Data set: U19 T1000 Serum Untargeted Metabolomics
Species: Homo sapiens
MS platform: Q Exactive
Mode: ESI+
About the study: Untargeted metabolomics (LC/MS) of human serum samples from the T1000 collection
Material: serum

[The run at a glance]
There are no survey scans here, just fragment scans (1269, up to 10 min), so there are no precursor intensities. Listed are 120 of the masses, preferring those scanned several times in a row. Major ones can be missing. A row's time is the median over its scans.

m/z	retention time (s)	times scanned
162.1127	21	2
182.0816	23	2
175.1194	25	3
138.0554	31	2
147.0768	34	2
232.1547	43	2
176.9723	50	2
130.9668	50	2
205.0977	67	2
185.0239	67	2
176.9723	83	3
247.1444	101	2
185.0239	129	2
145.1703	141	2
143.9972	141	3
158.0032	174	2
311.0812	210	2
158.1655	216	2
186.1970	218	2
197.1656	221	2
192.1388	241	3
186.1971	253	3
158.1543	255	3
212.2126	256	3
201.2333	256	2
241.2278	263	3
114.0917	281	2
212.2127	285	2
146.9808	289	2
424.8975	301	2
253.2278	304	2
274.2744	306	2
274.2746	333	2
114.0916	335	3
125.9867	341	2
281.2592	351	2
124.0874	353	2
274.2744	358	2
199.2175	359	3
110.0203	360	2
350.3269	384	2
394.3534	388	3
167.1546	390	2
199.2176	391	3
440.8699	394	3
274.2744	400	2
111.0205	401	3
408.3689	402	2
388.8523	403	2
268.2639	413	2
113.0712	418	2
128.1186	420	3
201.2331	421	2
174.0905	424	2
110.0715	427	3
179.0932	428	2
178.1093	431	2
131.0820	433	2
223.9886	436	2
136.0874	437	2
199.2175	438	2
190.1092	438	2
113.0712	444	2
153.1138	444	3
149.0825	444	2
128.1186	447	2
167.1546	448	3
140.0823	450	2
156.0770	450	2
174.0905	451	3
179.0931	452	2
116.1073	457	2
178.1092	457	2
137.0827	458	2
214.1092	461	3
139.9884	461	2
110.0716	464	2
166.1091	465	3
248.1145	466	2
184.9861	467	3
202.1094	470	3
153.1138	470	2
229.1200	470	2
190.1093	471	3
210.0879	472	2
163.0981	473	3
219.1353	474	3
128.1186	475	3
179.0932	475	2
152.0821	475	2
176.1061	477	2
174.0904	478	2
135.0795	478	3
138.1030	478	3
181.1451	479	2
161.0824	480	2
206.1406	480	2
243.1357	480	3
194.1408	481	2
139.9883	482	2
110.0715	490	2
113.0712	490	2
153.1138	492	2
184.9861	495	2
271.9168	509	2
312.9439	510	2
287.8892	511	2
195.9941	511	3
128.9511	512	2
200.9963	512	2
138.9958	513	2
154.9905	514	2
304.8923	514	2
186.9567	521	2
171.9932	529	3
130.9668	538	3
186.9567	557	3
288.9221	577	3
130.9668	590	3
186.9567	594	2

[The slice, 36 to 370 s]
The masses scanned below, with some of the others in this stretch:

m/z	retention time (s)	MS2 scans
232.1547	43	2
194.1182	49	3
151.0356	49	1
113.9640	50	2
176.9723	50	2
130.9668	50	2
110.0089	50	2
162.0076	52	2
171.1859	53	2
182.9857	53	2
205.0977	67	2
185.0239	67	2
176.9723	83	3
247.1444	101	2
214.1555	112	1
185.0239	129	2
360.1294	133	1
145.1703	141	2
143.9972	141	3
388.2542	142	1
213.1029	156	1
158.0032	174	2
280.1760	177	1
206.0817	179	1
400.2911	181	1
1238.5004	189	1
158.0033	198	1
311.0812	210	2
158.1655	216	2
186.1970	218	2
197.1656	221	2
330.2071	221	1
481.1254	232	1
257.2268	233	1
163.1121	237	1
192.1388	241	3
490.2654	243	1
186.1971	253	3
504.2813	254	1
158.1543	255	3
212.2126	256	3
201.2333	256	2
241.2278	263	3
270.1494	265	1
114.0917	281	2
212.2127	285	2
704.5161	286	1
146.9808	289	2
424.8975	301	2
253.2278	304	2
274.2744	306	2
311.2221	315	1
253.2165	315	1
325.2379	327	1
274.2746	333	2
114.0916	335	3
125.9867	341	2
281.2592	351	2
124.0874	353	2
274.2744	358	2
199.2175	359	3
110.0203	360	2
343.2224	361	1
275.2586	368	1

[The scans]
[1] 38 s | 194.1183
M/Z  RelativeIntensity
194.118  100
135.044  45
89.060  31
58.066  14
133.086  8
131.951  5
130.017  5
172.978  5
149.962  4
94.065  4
Tentative composition C11H16NO2+. Estimated probability 0.66.
Possible structures for C11H16NO2 [M]+ (probability):
  (3-carboxyphenyl)methyl-trimethylazanium, C[N+](C)(C)Cc1cccc(C(=O)O)c1 0.40
  (4-carboxyphenyl)methyl-trimethylazanium, C[N+](C)(C)Cc1ccc(C(=O)O)cc1 0.05
  not listed 0.55
Peak assignments:
  58.066 = C3H8N+
  94.065 = C6H8N+
  135.044 = C8H7O2+ (loss of C3H9N)
  194.118 = precursor

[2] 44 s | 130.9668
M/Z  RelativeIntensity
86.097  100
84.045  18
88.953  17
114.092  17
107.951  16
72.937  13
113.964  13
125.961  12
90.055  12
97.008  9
Probably not a sample metabolite as such: iron adduct ion, FeC2H5NO2+. Estimated probability 0.97.

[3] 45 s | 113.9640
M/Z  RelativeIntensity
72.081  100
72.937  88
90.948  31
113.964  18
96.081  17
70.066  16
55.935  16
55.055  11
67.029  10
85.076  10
Probably not a sample metabolite as such: iron adduct ion, FeC2H4NO+. A better scan would help confirm this. Estimated probability 0.95.

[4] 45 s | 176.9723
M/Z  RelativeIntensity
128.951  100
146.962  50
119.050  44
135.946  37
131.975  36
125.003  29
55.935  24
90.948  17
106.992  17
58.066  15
Likely inorganic or metal-containing ion. Estimated probability 0.80.

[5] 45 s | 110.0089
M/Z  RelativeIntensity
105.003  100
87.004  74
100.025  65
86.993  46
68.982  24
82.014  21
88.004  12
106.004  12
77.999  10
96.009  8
Probably not a sample metabolite as such: magnesium adduct ion, MgC3H4NO2+. Estimated probability 0.96.

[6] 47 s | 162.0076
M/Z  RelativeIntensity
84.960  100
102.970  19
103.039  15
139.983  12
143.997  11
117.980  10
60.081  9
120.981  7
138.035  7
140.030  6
Likely inorganic or metal-containing ion. Estimated probability 0.80.

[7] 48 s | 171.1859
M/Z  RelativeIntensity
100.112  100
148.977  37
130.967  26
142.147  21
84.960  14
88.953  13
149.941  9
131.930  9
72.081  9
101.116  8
C10H23N2+; most likely C10H22N2 as [M+H]+. No structure assigned. A better scan would help confirm this. Estimated probability 0.80.
Peak assignments:
  72.081 = C4H10N+ (loss of C6H13N)
  100.112 = C6H14N+ (loss of C4H9N)

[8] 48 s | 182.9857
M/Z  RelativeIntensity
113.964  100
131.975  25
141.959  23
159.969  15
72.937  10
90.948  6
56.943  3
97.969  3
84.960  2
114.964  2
Likely inorganic or metal-containing ion. Estimated probability 0.80.

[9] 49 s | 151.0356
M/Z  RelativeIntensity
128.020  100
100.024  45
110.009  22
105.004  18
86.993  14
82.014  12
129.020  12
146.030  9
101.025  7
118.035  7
Probably not a sample metabolite as such: magnesium adduct ion, MgC5H7N2O2+. Estimated probability 0.79.

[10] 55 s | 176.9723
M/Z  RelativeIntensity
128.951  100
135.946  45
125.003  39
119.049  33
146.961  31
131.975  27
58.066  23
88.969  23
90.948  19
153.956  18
Likely inorganic or metal-containing ion. Estimated probability 0.80.

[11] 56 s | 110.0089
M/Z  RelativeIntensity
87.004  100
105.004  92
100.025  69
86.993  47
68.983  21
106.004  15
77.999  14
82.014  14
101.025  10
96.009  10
Probably not a sample metabolite as such: magnesium adduct ion, MgC3H4NO2+. Estimated probability 0.96.

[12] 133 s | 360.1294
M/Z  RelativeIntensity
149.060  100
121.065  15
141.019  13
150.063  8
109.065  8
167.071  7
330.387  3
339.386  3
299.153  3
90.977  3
C15H22NO9+; most likely C15H18O9 as [M+NH4]+. No structure assigned. Estimated probability 0.96.
Peak assignments:
  109.065 = C7H9O+
  121.065 = C8H9O+
  141.019 = C6H5O4+
  149.060 = C9H9O2+
  167.071 = C9H11O3+

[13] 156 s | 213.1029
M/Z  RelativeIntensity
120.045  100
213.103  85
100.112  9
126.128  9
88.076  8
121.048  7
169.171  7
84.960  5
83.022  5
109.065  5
C13H13N2O+; most likely C13H12N2O as [M+H]+. No structure assigned. Estimated probability 0.95.
Possible structures for C13H12N2O [M+H]+ (probability):
  bis(4-aminophenyl)methanone, Nc1ccc(C(=O)c2ccc(N)cc2)cc1 0.48
  not listed 0.52
Peak assignments:
  109.065 = C7H9O+
  120.045 = C7H6NO+ (loss of C6H7N)
  213.103 = precursor

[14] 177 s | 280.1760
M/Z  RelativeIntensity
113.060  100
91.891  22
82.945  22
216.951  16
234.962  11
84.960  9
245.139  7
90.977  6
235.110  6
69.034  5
C12H26NO6+; most likely C12H22O6 as [M+NH4]+. No structure assigned. Estimated probability 0.94.
Possible structures for C12H22O6 [M+NH4]+ (probability):
  C=C(C)C(=O)OCCOCCOCCOCCO 0.17
  not listed 0.83
Peak assignments:
  69.034 = C4H5O+
  113.060 = C6H9O2+
  245.139 = C12H21O5+ (loss of H2O + NH3)

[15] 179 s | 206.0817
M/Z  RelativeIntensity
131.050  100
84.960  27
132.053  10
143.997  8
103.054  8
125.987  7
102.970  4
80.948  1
The ion is C11H12NO3+. Estimated probability 0.97.
Peak assignments:
  103.054 = C8H7+
  131.050 = C9H7O+ (loss of C2H5NO2)

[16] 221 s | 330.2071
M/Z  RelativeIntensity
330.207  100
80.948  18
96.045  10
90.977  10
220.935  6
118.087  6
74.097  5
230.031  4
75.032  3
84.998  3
Small ions: 118.087 C5H12NO2+, 96.045 C5H6NO+, 74.097 C4H12N+.

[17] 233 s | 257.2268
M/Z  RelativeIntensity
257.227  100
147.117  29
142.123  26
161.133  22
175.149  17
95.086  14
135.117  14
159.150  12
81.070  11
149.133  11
The ion is C19H29+. Estimated probability 1.00.
Possible structures (probability):
  Androstane-3,17-diol, CC12CCC3C(CCC4CC(O)CCC43C)C1CCC2O as [M+H-2H2O]+ 0.27
  CC12CCCC1C1CC=C3CC(O)CCC3(C)C1CC2 as [M+H-H2O]+ 0.15
  CC12CCCC=C1CCC1C2CCC2(C)C(O)CCC12 as [M+H-H2O]+ 0.09
  CC12CCCC=C1CCC1C2=CCC2(C)CCCC12 as [M+H]+ 0.06
  not listed 0.43
Peak assignments:
  81.070 = C6H9+
  95.086 = C7H11+
  135.117 = C10H15+
  147.117 = C11H15+
  149.133 = C11H17+
  161.133 = C12H17+ (loss of C7H12)
  175.149 = C13H19+ (loss of C6H10)
  257.227 = precursor

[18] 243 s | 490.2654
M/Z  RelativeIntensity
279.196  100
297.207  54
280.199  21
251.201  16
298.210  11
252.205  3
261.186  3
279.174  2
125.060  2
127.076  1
C23H40NO10+; most likely C23H36O10 as [M+NH4]+. No structure assigned. Estimated probability 0.96.
Peak assignments:
  251.201 = C16H27O2+
  279.196 = C17H27O3+
  297.207 = C17H29O4+

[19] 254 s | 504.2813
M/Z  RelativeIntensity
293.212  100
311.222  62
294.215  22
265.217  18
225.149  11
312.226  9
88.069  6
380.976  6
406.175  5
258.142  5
Tentative composition C24H42NO10+. Estimated probability 0.84.
Peak assignments:
  225.149 = C13H21O3+
  265.217 = C17H29O2+
  293.212 = C18H29O3+
  311.222 = C18H31O4+

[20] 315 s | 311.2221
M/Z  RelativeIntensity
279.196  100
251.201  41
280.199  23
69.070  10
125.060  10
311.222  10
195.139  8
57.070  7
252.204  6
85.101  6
C18H31O4+; most likely C18H30O4 as [M+H]+. No structure assigned. Estimated probability 0.97.
Peak assignments:
  57.070 = C4H9+
  69.070 = C5H9+
  85.101 = C6H13+
  125.060 = C7H9O2+
  195.139 = C12H19O2+
  251.201 = C16H27O2+ (loss of C2H4O2)
  279.196 = C17H27O3+ (loss of CH4O)
  311.222 = precursor

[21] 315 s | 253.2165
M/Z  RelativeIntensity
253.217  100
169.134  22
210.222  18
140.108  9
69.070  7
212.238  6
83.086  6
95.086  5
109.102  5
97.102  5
Tentative composition C16H29O2+. This spectrum alone may not be enough to confirm it.

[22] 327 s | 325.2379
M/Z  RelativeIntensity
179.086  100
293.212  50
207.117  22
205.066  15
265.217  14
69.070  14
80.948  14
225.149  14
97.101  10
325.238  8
Tentative composition C19H33O4+. This spectrum alone may not be enough to confirm it. Some main peaks are unassigned, so the spectrum may be mixed.

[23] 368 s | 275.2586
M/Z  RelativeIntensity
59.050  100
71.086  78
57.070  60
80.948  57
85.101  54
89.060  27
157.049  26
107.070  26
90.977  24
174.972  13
C16H35O3+; most likely C16H34O3 as [M+H]+. No structure assigned. Estimated probability 0.99.
Possible structures for C16H34O3 [M+H]+ (probability):
  1-(1-decoxypropan-2-yloxy)propan-2-ol, CCCCCCCCCCOCC(C)OCC(C)O 0.36
  2-(2-dodecoxyethoxy)ethanol, CCCCCCCCCCCCOCCOCCO 0.08
  2-(2-decoxypropoxy)propan-1-ol, CCCCCCCCCCOC(C)COC(C)CO 0.04
  not listed 0.52
Peak assignments:
  57.070 = C4H9+
  59.050 = C3H7O+
  71.086 = C5H11+
  85.101 = C6H13+
  107.070 = C4H11O3+

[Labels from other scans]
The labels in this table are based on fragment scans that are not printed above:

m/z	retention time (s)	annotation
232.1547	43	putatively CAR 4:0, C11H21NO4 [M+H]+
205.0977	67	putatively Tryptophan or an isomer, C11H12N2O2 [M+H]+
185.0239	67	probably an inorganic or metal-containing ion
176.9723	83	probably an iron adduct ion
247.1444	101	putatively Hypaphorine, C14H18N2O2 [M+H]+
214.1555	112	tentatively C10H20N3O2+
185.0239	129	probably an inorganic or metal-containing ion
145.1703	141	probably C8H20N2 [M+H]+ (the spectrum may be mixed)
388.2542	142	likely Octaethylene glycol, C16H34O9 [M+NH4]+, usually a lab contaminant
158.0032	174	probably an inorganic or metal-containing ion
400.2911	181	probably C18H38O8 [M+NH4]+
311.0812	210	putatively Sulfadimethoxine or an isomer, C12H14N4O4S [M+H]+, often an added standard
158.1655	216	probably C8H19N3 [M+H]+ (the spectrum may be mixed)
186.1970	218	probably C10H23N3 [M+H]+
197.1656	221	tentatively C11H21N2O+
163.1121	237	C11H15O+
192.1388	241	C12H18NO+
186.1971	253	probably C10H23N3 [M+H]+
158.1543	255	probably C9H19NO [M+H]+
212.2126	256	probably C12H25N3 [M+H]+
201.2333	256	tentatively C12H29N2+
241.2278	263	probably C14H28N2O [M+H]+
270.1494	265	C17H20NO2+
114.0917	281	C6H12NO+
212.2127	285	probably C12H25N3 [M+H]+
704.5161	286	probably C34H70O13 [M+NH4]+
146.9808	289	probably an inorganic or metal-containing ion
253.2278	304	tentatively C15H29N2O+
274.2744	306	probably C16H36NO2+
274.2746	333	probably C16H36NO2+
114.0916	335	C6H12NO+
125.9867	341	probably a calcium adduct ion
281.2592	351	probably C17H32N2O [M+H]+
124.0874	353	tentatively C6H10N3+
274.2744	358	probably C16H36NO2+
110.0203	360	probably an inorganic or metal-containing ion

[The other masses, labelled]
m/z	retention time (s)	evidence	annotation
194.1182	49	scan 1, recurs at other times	tentatively C11H16NO2+ (perhaps background, or a peak's tail)
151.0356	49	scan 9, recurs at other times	probably a magnesium adduct ion (perhaps background, or a peak's tail)
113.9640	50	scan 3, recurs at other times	probably an iron adduct ion (perhaps background, or a peak's tail)
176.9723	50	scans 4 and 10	probably an inorganic or metal-containing ion
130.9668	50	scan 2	probably an iron adduct ion
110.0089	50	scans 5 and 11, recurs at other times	probably a magnesium adduct ion (perhaps background, or a peak's tail)
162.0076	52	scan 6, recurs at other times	probably an inorganic or metal-containing ion (perhaps background, or a peak's tail)
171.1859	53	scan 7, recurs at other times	probably C10H22N2 [M+H]+ (perhaps background, or a peak's tail)
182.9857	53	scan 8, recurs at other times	probably an inorganic or metal-containing ion (perhaps background, or a peak's tail)
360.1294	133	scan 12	probably C15H18O9 [M+NH4]+
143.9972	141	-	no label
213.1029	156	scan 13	probably C13H12N2O [M+H]+
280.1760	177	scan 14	probably C12H22O6 [M+NH4]+
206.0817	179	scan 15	C11H12NO3+
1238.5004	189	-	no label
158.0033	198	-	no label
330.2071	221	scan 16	no label
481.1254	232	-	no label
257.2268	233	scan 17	C19H29+
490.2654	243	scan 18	probably C23H36O10 [M+NH4]+
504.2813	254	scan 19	tentatively C24H42NO10+
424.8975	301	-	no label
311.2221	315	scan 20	probably C18H30O4 [M+H]+
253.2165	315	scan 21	tentatively C16H29O2+
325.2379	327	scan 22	tentatively C19H33O4+ (the spectrum may be mixed)
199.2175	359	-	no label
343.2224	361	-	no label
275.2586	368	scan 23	probably C16H34O3 [M+H]+